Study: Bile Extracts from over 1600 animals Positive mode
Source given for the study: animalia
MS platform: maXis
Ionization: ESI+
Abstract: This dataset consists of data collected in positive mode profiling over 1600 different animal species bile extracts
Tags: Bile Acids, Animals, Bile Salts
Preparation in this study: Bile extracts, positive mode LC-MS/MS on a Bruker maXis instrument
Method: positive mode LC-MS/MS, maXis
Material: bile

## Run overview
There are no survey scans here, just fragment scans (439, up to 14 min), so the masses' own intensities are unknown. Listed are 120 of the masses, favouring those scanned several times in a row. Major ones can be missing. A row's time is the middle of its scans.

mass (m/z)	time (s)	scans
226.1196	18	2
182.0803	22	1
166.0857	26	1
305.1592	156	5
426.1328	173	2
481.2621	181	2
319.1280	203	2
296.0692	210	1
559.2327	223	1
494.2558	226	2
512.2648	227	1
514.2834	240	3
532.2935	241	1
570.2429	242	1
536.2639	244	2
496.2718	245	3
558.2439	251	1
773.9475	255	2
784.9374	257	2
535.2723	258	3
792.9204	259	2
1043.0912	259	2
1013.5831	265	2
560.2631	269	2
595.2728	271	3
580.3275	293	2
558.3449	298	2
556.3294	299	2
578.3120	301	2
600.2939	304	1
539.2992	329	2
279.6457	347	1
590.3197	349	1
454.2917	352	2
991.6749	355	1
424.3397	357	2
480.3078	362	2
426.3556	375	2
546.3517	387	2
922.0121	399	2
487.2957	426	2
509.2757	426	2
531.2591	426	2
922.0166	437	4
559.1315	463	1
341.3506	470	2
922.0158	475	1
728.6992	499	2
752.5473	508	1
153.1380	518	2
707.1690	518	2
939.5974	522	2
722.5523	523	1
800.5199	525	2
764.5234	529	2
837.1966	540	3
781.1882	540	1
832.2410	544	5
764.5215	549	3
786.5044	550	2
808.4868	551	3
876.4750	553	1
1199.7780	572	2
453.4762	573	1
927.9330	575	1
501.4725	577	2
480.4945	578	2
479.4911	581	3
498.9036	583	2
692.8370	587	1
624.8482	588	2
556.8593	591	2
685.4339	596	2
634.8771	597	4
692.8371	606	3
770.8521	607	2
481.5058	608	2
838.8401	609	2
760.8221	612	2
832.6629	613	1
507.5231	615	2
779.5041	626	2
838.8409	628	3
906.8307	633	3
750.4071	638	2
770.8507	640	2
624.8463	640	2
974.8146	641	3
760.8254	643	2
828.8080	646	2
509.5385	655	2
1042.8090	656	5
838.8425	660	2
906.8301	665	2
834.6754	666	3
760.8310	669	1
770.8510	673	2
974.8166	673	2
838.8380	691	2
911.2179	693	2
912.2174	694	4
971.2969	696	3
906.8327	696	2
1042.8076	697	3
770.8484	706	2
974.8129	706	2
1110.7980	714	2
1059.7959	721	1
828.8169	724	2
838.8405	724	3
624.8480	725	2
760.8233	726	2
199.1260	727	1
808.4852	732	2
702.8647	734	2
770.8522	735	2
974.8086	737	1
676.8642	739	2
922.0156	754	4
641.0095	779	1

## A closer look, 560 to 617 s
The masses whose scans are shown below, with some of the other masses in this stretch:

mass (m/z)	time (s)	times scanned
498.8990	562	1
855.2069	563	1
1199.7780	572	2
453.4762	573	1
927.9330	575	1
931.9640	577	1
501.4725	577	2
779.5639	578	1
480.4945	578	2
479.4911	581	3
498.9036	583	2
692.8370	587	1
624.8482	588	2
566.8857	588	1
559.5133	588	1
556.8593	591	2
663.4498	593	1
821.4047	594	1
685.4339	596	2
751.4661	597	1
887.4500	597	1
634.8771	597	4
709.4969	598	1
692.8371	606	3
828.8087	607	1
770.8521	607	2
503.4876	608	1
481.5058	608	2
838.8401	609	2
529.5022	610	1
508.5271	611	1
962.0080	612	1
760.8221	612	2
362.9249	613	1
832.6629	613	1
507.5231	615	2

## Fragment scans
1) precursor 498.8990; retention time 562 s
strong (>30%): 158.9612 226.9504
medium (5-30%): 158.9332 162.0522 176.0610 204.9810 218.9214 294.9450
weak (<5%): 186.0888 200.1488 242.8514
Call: Reads as salt cluster ion. (p = 0.80)

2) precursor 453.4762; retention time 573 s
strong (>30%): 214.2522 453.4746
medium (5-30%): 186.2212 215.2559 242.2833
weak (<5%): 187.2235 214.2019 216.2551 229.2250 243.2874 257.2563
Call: Likely 1-dodecyl-3-hexadecylurea, CCCCCCCCCCCCCCCCNC(=O)NCCCCCCCCCCCC or a close isomer (C29H60N2O, [M+H]+). (p = 0.74).
Assigned peaks: 186.2212: C12H28N+; 214.2522: C14H32N+; 242.2833: C16H36N+; 453.4746: precursor

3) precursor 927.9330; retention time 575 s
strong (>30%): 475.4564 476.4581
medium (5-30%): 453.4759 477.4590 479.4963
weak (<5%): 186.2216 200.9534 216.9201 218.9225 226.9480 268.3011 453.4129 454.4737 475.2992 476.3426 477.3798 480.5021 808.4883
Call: Elutes with scan 2, and the two masses fit one molecule, C29H60N2O, as [M+H]+ there and [2M+Na]+ here. That would make the ion C58H120N4NaO2+.
Assigned peaks: 453.4759: C29H61N2O+; 479.4963: C31H63N2O+

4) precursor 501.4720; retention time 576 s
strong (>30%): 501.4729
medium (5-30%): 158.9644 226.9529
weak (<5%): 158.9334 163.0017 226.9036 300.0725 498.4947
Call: Tentative composition C31H62N2NaO+. Another ion of the same compound would help confirm this.

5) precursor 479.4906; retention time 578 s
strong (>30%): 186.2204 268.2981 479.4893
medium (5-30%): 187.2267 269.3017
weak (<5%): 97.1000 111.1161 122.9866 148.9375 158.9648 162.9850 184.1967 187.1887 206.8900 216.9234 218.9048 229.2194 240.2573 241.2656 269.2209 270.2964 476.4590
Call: C31H63N2O+; most likely C31H62N2O as [M+H]+. No structure assigned. A better scan would help confirm this. (p = 0.85).
Structure candidates for C31H62N2O [M+H]+, most likely first: CCCCCCCCC=CCCCCCCCCNC(=O)NCCCCCCCCCCCC (in silico) (17%); other (83%)
Assigned peaks: 186.2204: C12H28N+; 268.2981: C18H38N+; 479.4893: precursor

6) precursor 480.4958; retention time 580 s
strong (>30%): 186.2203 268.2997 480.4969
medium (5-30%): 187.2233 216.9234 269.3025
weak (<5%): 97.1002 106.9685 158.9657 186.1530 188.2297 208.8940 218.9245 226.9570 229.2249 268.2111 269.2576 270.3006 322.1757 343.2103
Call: C31H63N2O+; most likely C31H62N2O as [M+H]+. No structure assigned. The selected precursor is its M+1 isotope peak. (p = 0.87)

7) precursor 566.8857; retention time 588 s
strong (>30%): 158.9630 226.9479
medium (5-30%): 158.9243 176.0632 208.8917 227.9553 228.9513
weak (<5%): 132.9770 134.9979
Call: Reads as salt cluster ion. (p = 0.80)

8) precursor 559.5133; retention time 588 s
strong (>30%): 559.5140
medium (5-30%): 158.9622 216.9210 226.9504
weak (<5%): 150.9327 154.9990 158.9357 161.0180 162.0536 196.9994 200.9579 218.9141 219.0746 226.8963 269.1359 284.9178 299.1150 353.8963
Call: Reads as inorganic or metal-containing ion. (p = 0.80)

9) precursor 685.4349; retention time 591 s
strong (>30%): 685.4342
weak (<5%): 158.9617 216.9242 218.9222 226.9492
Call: Ion formula C42H63NaO4P+; adduct and structure open. Another ion of the same compound would help confirm this.

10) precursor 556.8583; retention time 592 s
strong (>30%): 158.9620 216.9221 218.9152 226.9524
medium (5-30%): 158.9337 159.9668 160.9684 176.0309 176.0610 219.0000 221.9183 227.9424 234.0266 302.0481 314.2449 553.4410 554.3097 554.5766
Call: Reads as inorganic or metal-containing ion. (p = 0.80)

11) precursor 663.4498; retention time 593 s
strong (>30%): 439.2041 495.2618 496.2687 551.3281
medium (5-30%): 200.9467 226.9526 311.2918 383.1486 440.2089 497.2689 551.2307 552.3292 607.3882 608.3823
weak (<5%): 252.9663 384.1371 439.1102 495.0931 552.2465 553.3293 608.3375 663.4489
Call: [M+H]+ of C42H63O4P; a weak lead is Tris(2,4-di-tert-butylphenyl)phosphate, CC(C)(C)c1ccc(OP(=O)(Oc2ccc(C(C)(C)C)cc2C(C)(C)C)Oc2ccc(C(C)(C)C)cc2C(C)(C)C)c(C(C)(C)C)c1 or something close to it. A better scan would help confirm this. (p = 0.55).
Structure candidates for C42H63O4P [M+H]+, most likely first: Tris(2,4-di-tert-butylphenyl)phosphate, CC(C)(C)c1ccc(OP(=O)(Oc2ccc(C(C)(C)C)cc2C(C)(C)C)Oc2ccc(C(C)(C)C)cc2C(C)(C)C)c(C(C)(C)C)c1 (42%); tris(2,6-ditert-butylphenyl) phosphate, CC(C)(C)c1cccc(C(C)(C)C)c1OP(=O)(Oc1c(C(C)(C)C)cccc1C(C)(C)C)Oc1c(C(C)(C)C)cccc1C(C)(C)C (4%); tris(2,5-ditert-butylphenyl) phosphate, CC(C)(C)c1ccc(C(C)(C)C)c(OP(=O)(Oc2cc(C(C)(C)C)ccc2C(C)(C)C)Oc2cc(C(C)(C)C)ccc2C(C)(C)C)c1 (3%); other (51%)
Assigned peaks: 439.2041: C26H32O4P+; 495.2618: C30H40O4P+; 551.3281: C34H48O4P+; 607.3882: C38H56O4P+ (C4H8 lost); 663.4489: precursor

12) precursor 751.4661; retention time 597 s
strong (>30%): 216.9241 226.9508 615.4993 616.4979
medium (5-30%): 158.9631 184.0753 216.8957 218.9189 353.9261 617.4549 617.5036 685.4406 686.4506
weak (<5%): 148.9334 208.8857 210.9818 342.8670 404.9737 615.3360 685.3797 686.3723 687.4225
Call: Ion formula C40H73KO8P+; adduct and structure open. Another ion of the same compound would help confirm this. (p = 0.92)

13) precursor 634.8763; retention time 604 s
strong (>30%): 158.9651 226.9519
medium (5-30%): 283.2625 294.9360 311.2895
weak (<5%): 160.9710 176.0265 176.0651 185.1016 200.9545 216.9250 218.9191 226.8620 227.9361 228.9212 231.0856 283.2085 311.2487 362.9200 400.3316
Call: Reads as salt cluster ion. (p = 0.80)

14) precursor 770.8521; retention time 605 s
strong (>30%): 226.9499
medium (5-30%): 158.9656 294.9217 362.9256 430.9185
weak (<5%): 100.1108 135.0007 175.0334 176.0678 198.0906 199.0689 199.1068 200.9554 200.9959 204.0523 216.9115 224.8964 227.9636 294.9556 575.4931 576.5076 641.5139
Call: Reads as salt cluster ion. (p = 0.90)

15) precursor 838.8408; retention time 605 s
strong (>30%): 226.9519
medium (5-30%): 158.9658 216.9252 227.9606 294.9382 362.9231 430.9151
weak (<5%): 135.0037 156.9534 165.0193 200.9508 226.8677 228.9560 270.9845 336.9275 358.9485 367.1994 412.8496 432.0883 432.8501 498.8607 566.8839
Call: Reads as salt cluster ion. (p = 0.89)

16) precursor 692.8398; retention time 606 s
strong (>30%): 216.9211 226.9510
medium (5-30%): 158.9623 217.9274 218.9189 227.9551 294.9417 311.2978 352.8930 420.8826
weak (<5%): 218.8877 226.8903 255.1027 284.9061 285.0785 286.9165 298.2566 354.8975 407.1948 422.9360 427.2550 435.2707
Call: Reads as inorganic or metal-containing ion. (p = 0.80)

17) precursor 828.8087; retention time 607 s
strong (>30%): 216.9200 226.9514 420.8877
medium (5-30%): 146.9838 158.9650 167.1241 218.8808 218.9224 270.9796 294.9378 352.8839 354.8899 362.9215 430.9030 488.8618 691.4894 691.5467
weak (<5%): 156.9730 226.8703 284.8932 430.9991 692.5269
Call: Probably not a sample metabolite as such: salt cluster ion, C11H11O22ClNa13+. (p = 0.53)

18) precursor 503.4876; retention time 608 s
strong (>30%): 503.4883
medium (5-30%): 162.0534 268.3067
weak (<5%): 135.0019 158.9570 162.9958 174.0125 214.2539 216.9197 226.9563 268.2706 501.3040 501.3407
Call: Ion formula C31H64N2NaO+; adduct and structure open. Another ion of the same compound would help confirm this.

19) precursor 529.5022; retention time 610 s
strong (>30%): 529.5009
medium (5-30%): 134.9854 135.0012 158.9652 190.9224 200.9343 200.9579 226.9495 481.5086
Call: Ion formula C33H66N2NaO+; adduct and structure open. Another ion of the same compound would help confirm this.

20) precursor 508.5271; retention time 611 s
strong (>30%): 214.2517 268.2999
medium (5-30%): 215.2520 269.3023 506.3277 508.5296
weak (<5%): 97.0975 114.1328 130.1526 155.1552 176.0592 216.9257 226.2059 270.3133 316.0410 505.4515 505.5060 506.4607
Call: C33H67N2O+; most likely C33H66N2O as [M+H]+. No structure assigned. The selected precursor is its M+1 isotope peak. (p = 0.84)

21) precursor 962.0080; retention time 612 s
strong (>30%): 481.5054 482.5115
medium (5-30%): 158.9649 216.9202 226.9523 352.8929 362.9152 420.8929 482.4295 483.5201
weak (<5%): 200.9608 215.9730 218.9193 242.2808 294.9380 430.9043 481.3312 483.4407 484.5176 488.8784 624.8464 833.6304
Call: C62H129N4O2+; most likely C31H64N2O as [2M+H]+. No structure assigned. Another ion of the same compound would help confirm this. (p = 0.78).
Assigned peaks: 481.5054: C31H65N2O+; 483.5201: C31H67N2O+

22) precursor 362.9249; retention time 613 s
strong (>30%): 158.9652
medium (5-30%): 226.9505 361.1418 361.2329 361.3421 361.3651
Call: Reads as salt cluster ion. (p = 0.80)

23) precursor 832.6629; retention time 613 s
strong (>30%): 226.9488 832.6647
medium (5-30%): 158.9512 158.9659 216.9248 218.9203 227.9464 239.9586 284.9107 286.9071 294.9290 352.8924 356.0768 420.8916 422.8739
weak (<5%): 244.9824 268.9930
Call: Ion formula C48H91NNaO8+; adduct and structure open. Another ion of the same compound would help confirm this. Some main peaks are unassigned, so the spectrum may be mixed.

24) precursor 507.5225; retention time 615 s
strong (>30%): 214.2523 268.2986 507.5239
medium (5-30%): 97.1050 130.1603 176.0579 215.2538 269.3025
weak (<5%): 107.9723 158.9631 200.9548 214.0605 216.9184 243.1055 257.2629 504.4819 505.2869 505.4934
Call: C33H67N2O+; most likely C33H66N2O as [M+H]+. No structure assigned. A better scan would help confirm this. (p = 0.89).
Structure candidates for C33H66N2O [M+H]+, most likely first: CCCCCCCCC=CCCCCCCCCNC(=O)NCCCCCCCCCCCCCC (in silico) (18%); other (82%)
Assigned peaks: 214.2523: C14H32N+; 268.2986: C18H38N+; 507.5239: precursor

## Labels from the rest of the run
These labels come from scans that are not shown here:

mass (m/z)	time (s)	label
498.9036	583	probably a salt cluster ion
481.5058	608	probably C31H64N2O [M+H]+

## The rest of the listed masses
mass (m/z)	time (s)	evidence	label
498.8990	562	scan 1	probably a salt cluster ion
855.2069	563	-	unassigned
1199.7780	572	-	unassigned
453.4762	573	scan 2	likely 1-dodecyl-3-hexadecylurea or an isomer, C29H60N2O [M+H]+, usually a lab contaminant
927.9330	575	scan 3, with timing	probably [2M+Na]+ of the molecule that gives 453.4762 (likely 1-dodecyl-3-hexadecylurea or an isomer), usually a lab contaminant
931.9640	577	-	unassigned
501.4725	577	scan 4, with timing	probably [M+Na]+ of the molecule that gives 479.4911 (C31H62N2O)
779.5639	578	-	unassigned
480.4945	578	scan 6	perhaps an isotope peak of C31H63N2O+
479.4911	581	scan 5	probably C31H62N2O [M+H]+
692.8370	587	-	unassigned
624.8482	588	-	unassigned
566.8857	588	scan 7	probably a salt cluster ion
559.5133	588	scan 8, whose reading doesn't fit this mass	unassigned
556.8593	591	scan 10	probably an inorganic or metal-containing ion
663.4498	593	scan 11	tentatively Tris(2,4-di-tert-butylphenyl)phosphate or an isomer, C42H63O4P [M+H]+, usually a lab contaminant
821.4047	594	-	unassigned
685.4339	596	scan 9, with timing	probably [M+Na]+ of the molecule that gives 663.4498 (tentatively Tris(2,4-di-tert-butylphenyl)phosphate or an isomer), usually a lab contaminant
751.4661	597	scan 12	probably C40H73KO8P+
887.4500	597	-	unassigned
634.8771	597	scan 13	probably a salt cluster ion
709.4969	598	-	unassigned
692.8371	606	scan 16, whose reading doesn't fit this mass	unassigned
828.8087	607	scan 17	probably a salt cluster ion
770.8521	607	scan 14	probably a salt cluster ion
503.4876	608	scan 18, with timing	probably [M+Na]+ of the molecule that gives 481.5058 (C31H64N2O)
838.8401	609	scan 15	probably a salt cluster ion
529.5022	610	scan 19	probably C33H66N2NaO+
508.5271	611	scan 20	perhaps an isotope peak of C33H67N2O+
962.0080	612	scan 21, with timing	probably [2M+H]+ of the molecule that gives 481.5058 (C31H64N2O)
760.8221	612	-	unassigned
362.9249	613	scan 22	probably a salt cluster ion
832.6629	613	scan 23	probably C48H91NNaO8+ (the spectrum may be mixed)
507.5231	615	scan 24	probably C33H66N2O [M+H]+

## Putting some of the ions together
- At 573 s, 2 masses probably come from one molecule, likely 1-dodecyl-3-hexadecylurea or an isomer (C29H60N2O), usually a lab contaminant: 453.4762 [M+H]+ and 927.9330 [2M+Na]+.
- At 581 s, 2 masses probably come from one molecule, C31H62N2O: 479.4911 [M+H]+ and 501.4725 [M+Na]+.
- At 593 s, 2 masses probably come from one molecule, tentatively Tris(2,4-di-tert-butylphenyl)phosphate or an isomer (C42H63O4P), usually a lab contaminant: 663.4498 [M+H]+ and 685.4339 [M+Na]+.
- At 608 s, 3 masses probably come from one molecule, C31H64N2O: 481.5058 [M+H]+, 503.4876 [M+Na]+ and 962.0080 [2M+H]+.